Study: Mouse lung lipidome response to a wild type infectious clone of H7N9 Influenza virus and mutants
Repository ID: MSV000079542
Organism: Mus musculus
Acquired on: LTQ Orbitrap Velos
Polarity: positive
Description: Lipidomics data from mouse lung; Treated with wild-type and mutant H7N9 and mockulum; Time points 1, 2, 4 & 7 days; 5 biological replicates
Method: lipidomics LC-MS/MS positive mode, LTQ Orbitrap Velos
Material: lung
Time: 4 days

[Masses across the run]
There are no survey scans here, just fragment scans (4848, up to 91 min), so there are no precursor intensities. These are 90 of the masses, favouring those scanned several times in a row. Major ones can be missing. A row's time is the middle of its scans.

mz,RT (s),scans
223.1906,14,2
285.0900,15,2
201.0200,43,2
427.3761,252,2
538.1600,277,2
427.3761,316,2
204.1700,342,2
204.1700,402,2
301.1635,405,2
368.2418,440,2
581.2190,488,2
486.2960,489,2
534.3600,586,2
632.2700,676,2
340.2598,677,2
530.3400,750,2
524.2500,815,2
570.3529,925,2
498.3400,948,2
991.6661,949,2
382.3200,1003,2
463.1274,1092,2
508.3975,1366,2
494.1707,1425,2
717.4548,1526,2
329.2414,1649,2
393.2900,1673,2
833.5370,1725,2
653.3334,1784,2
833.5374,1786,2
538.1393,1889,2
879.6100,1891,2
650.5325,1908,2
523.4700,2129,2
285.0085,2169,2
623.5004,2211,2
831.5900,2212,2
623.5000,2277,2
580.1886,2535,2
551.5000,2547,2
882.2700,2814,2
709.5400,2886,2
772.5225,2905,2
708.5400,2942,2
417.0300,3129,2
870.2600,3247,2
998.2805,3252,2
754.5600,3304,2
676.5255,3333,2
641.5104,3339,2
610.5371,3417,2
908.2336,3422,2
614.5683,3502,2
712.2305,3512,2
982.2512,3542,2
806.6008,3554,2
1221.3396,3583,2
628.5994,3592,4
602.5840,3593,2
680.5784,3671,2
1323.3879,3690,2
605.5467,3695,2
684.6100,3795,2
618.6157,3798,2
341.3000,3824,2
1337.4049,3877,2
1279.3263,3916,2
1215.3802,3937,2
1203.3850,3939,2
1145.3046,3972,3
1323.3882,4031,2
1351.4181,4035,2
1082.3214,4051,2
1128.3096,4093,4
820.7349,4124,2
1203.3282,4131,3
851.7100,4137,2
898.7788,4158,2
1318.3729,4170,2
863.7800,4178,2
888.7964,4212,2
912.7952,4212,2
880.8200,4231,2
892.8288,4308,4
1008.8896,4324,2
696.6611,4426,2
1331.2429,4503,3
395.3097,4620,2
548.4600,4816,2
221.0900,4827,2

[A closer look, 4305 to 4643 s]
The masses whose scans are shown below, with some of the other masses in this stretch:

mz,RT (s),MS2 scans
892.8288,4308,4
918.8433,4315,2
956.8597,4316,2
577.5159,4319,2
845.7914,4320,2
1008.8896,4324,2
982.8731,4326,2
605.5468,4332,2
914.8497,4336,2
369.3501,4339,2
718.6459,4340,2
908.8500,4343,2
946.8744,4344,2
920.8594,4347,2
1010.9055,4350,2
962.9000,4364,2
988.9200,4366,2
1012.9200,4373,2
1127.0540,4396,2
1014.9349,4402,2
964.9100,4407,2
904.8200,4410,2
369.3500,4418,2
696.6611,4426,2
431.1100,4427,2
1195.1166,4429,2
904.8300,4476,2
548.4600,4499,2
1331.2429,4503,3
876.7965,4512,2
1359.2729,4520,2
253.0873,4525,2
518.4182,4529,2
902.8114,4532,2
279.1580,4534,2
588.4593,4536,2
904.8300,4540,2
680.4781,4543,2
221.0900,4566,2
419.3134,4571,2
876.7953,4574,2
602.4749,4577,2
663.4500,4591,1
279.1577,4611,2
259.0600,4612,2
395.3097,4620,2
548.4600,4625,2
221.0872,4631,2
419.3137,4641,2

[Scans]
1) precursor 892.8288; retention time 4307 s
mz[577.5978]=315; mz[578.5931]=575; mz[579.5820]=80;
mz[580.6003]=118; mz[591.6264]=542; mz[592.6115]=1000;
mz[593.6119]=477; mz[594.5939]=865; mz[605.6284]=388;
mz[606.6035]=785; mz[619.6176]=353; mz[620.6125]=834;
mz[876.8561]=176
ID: Tentative composition C56H110NO6+.

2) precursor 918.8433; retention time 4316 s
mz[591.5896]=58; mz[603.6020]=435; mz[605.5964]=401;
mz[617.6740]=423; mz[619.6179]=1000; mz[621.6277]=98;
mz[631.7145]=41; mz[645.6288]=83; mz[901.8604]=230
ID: Tentative composition C58H112NO6+. This scan alone may not settle the call.

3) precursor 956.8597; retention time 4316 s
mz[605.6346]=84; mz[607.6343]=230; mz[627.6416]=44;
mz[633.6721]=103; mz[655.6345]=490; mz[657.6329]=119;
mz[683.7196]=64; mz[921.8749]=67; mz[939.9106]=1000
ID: Tentative composition C61H114NO6+. This scan alone may not settle the call. Some main peaks are unassigned, so the spectrum may be mixed.

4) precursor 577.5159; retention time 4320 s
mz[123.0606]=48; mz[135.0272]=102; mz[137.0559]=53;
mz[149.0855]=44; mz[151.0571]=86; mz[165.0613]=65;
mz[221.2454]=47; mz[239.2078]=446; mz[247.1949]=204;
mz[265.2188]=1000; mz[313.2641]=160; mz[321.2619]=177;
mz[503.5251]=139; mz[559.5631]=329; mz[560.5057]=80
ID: Composition C37H69O4+; not identified further. This scan alone may not settle the call.

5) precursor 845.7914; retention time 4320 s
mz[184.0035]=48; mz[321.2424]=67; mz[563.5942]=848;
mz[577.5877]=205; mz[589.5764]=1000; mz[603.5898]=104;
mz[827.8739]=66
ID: Tentative composition C55H105O5+. This ion alone may not settle the call.

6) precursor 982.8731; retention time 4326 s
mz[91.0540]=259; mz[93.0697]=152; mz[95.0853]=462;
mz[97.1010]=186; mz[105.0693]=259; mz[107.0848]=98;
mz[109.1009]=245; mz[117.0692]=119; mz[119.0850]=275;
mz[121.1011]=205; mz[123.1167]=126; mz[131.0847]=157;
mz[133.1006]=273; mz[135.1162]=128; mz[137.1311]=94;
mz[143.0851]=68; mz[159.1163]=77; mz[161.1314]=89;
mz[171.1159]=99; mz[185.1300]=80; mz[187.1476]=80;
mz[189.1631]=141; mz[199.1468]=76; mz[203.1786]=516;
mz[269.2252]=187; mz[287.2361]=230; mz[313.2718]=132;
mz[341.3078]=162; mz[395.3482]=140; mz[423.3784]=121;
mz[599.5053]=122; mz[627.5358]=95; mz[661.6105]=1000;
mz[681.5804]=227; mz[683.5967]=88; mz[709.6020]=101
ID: Lipid: TG 60:5 (C63H112O6, [M+NH4]+).
Assigned peaks: 683.5967 = C45H79O4+; 681.5804 = C45H77O4+; 661.6105 = C43H81O4+; 341.3078 = C24H39N+•; 313.2718 = C19H37O3+; 287.2361 = C20H31O+; 269.2252 = C20H29+; 203.1786 = C15H23+; 199.1468 = C15H19+; 189.1631 = C14H21+; 187.1476 = C14H19+; 171.1159 = C13H15+; 161.1314 = C12H17+; 159.1163 = C12H15+; 143.0851 = C11H11+; 137.1311 = C10H17+; 135.1162 = C10H15+; 133.1006 = C10H13+; 131.0847 = C10H11+; 123.1167 = C9H15+; 121.1011 = C9H13+; 119.0850 = C9H11+; 117.0692 = C9H9+; 109.1009 = C8H13+; 107.0848 = C8H11+; 105.0693 = C8H9+; 97.1010 = C7H13+; 95.0853 = C7H11+; 93.0697 = C7H9+; 91.0540 = C7H7+

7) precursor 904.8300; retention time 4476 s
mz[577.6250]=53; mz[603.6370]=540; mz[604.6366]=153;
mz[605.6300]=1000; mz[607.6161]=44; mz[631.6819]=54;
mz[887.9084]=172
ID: Composition C57H110NO6+; not identified further. This scan alone may not settle the call.

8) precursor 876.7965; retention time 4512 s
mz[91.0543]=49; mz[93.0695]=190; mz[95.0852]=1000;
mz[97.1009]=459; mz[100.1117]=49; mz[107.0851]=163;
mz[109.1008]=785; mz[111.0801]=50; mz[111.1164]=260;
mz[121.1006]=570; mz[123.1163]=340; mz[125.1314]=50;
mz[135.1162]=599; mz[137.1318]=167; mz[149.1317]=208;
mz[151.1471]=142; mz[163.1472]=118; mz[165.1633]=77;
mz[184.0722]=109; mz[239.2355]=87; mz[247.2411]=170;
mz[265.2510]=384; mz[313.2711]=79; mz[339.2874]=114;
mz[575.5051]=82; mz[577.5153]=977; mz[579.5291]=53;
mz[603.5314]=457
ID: Level 3: TG 52:2 | C55H102O6 | [M+NH4]+. Sum composition; the individual chains are not resolved.
Assigned peaks: 603.5314 = C39H71O4+; 577.5153 = C37H69O4+; 339.2874 = C21H39O3+; 313.2711 = C19H37O3+; 265.2510 = C18H33O+; 247.2411 = C18H31+; 239.2355 = C16H31O+; 165.1633 = C12H21+; 163.1472 = C12H19+; 151.1471 = C11H19+; 149.1317 = C11H17+; 137.1318 = C10H17+; 135.1162 = C10H15+; 125.1314 = C9H17+; 123.1163 = C9H15+; 121.1006 = C9H13+; 111.1164 = C8H15+; 111.0801 = C7H11O+; 109.1008 = C8H13+; 107.0851 = C8H11+; 100.1117 = C6H14N+; 97.1009 = C7H13+; 95.0852 = C7H11+; 93.0695 = C7H9+; 91.0543 = C7H7+

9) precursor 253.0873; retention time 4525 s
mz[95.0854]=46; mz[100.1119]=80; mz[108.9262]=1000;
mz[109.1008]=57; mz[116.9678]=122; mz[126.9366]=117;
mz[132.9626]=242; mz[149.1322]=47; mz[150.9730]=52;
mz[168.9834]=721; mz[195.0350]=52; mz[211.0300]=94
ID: Small ions: 109.1008 C8H13+. Formula: undetermined. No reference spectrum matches.

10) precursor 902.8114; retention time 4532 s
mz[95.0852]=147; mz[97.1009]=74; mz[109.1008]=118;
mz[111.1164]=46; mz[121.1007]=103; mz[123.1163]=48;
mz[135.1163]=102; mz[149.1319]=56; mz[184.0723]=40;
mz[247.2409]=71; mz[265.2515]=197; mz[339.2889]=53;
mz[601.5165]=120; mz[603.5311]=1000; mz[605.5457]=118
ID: triacylglycerol; TG 54:3; C57H104O6; [M+NH4]+. Sum composition; the individual chains are not resolved.
Assigned peaks: 605.5457 = C39H73O4+; 603.5311 = C39H71O4+; 601.5165 = C39H69O4+; 339.2889 = C21H39O3+; 265.2515 = C18H33O+; 247.2409 = C18H31+; 149.1319 = C11H17+; 135.1163 = C10H15+; 123.1163 = C9H15+; 121.1007 = C9H13+; 111.1164 = C8H15+; 109.1008 = C8H13+; 97.1009 = C7H13+; 95.0852 = C7H11+

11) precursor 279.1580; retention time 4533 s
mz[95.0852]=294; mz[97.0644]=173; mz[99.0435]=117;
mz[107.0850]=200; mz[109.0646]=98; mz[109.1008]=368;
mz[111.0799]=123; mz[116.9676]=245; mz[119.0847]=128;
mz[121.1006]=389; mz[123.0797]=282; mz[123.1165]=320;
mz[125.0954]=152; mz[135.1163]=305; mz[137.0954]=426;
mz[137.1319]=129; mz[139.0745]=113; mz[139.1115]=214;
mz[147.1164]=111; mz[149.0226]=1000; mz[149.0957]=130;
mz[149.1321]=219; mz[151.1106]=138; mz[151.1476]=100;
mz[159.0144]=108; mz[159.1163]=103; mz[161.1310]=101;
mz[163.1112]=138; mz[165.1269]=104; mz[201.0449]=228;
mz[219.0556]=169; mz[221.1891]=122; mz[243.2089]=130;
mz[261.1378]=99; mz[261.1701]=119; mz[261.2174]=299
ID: Ion C16H23O4+, likely [M+H]+ of C16H22O4; structure open. Likely class: Benzene and substituted derivatives.
Assigned peaks: 165.1269 = C11H17O+; 163.1112 = C11H15O+; 161.1310 = C12H17+; 159.1163 = C12H15+; 151.1476 = C11H19+; 151.1106 = C10H15O+; 149.1321 = C11H17+; 149.0957 = C10H13O+; 149.0226 = C8H5O3+; 147.1164 = C11H15+; 139.1115 = C9H15O+; 139.0745 = C8H11O2+; 137.1319 = C10H17+; 137.0954 = C9H13O+; 135.1163 = C10H15+; 125.0954 = C8H13O+; 123.1165 = C9H15+; 123.0797 = C8H11O+; 121.1006 = C9H13+; 119.0847 = C9H11+; 111.0799 = C7H11O+; 109.1008 = C8H13+; 109.0646 = C7H9O+; 107.0850 = C8H11+; 99.0435 = C5H7O2+; 97.0644 = C6H9O+; 95.0852 = C7H11+

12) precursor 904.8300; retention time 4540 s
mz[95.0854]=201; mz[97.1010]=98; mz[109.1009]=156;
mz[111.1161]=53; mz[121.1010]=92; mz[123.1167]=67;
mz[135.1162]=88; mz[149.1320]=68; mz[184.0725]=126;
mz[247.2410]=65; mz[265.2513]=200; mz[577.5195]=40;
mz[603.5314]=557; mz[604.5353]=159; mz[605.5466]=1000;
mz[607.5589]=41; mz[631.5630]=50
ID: Level 3: TG 54:2 | C57H106O6 | [M+NH4]+. Only the total of carbons and double bonds is known.
Assigned peaks: 631.5630 = C41H75O4+; 605.5466 = C39H73O4+; 603.5314 = C39H71O4+; 577.5195 = C37H69O4+; 265.2513 = C18H33O+; 247.2410 = C18H31+; 149.1320 = C11H17+; 135.1162 = C10H15+; 123.1167 = C9H15+; 121.1010 = C9H13+; 111.1161 = C8H15+; 109.1009 = C8H13+; 97.1010 = C7H13+; 95.0854 = C7H11+

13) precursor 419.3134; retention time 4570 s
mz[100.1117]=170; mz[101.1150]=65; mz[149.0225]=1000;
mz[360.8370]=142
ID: Ion C26H43O4+, likely [M+H]+ of C26H42O4; structure open.
Assigned peaks: 149.0225 = C8H5O3+

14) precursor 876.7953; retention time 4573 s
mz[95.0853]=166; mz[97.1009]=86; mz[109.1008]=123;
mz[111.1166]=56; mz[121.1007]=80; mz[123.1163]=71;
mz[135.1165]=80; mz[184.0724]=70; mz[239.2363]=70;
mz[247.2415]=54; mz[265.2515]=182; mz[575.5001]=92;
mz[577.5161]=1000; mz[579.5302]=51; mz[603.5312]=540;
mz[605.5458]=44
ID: Level 3: TG 52:2 | C55H102O6 | [M+NH4]+.
Assigned peaks: 605.5458 = C39H73O4+; 603.5312 = C39H71O4+; 579.5302 = C37H71O4+; 577.5161 = C37H69O4+; 575.5001 = C37H67O4+; 265.2515 = C18H33O+; 247.2415 = C18H31+; 239.2363 = C16H31O+; 135.1165 = C10H15+; 123.1163 = C9H15+; 121.1007 = C9H13+; 111.1166 = C8H15+; 109.1008 = C8H13+; 97.1009 = C7H13+; 95.0853 = C7H11+

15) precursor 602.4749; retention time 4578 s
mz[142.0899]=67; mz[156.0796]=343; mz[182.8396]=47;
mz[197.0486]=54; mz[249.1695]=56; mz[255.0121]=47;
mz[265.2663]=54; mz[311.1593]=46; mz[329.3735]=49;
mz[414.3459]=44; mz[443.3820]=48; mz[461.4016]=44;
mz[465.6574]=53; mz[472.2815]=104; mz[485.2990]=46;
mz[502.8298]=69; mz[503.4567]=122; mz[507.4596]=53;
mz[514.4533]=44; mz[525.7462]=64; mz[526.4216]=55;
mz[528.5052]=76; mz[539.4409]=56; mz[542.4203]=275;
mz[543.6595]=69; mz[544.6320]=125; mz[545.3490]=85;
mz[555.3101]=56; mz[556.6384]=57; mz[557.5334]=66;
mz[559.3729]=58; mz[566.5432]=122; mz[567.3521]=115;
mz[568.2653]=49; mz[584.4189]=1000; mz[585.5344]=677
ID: Tentative composition C37H64NO5+.

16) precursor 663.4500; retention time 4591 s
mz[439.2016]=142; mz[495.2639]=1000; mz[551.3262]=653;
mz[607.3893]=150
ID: [M+H]+, C42H63O4P, CC(C)(C)c1ccc(OP(=O)(Oc2ccc(C(C)(C)C)cc2C(C)(C)C)Oc2ccc(C(C)(C)C)cc2C(C)(C)C)c(C(C)(C)C)c1, Tris(2,4-di-tert-butylphenyl)phosphate [level 2].
Assigned peaks: 607.3893 = C38H56O4P+; 551.3262 = C34H48O4P+; 495.2639 = C30H40O4P+; 439.2016 = C26H32O4P+

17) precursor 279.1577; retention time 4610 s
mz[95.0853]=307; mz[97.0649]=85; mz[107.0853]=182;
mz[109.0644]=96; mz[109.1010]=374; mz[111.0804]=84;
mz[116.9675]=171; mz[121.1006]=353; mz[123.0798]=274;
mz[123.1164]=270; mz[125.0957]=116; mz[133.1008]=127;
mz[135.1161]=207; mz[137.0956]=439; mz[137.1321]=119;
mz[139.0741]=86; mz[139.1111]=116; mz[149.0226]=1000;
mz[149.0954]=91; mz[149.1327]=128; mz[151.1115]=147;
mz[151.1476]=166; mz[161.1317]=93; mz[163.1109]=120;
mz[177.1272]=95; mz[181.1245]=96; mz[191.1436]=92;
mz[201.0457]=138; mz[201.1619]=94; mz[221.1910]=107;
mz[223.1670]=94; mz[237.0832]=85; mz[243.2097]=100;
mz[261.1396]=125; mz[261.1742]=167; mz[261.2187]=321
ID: Ion C16H23O4+, likely [M+H]+ of C16H22O4; structure open. Likely class: Benzene and substituted derivatives.
Assigned peaks: 177.1272 = C12H17O+; 163.1109 = C11H15O+; 161.1317 = C12H17+; 151.1476 = C11H19+; 151.1115 = C10H15O+; 149.1327 = C11H17+; 149.0954 = C10H13O+; 149.0226 = C8H5O3+; 139.1111 = C9H15O+; 139.0741 = C8H11O2+; 137.1321 = C10H17+; 137.0956 = C9H13O+; 135.1161 = C10H15+; 133.1008 = C10H13+; 125.0957 = C8H13O+; 123.1164 = C9H15+; 123.0798 = C8H11O+; 121.1006 = C9H13+; 111.0804 = C7H11O+; 109.1010 = C8H13+; 109.0644 = C7H9O+; 107.0853 = C8H11+; 97.0649 = C6H9O+; 95.0853 = C7H11+

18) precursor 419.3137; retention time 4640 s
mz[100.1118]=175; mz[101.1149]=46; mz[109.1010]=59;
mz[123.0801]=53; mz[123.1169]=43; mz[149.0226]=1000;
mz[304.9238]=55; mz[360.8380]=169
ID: Ion C26H43O4+, likely [M+H]+ of C26H42O4; structure open.
Assigned peaks: 149.0226 = C8H5O3+; 123.1169 = C9H15+; 123.0801 = C8H11O+; 109.1010 = C8H13+

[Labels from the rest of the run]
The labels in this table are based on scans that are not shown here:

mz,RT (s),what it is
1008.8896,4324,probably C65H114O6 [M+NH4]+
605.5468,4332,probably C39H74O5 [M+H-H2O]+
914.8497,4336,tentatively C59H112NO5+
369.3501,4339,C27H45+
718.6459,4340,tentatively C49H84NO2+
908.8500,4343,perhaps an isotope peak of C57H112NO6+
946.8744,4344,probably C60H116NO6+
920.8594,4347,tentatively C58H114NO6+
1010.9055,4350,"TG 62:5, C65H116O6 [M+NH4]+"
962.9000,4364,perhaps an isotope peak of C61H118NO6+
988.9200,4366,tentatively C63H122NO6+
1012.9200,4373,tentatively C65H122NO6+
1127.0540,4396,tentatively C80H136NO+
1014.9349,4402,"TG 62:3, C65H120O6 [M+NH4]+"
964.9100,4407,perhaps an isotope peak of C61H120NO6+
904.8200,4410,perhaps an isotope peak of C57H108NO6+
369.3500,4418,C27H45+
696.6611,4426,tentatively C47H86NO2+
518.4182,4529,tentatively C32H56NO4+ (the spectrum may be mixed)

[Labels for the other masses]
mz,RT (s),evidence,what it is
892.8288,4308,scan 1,tentatively C56H110NO6+
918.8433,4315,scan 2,tentatively C58H112NO6+
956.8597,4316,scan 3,tentatively C61H114NO6+ (the spectrum may be mixed)
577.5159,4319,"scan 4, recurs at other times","probably C37H69O4+ (perhaps background, or a peak's tail)"
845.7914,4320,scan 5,tentatively C55H105O5+
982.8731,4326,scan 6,"TG 60:5, C63H112O6 [M+NH4]+"
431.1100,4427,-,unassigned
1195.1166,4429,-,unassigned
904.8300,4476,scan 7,probably C57H110NO6+
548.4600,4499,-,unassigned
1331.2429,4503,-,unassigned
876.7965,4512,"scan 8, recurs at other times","TG 52:2, C55H102O6 [M+NH4]+ (perhaps background, or a peak's tail)"
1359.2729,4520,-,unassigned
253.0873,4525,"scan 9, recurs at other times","unassigned (perhaps background, or a peak's tail)"
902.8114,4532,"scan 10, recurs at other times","TG 54:3, C57H104O6 [M+NH4]+ (perhaps background, or a peak's tail)"
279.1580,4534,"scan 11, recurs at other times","probably C16H22O4 [M+H]+ (perhaps background, or a peak's tail)"
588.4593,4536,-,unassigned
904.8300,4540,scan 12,"TG 54:2, C57H106O6 [M+NH4]+"
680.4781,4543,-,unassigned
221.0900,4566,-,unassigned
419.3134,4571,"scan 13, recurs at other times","probably C26H42O4 [M+H]+ (perhaps background, or a peak's tail)"
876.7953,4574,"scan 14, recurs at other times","TG 52:2, C55H102O6 [M+NH4]+ (perhaps background, or a peak's tail)"
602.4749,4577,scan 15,tentatively C37H64NO5+
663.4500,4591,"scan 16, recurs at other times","putatively Tris(2,4-di-tert-butylphenyl)phosphate, C42H63O4P [M+H]+, usually a lab contaminant (perhaps background, or a peak's tail)"
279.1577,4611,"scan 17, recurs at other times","probably C16H22O4 [M+H]+ (perhaps background, or a peak's tail)"
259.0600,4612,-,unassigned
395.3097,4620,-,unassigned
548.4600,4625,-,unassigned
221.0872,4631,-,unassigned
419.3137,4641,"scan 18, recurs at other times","probably C26H42O4 [M+H]+ (perhaps background, or a peak's tail)"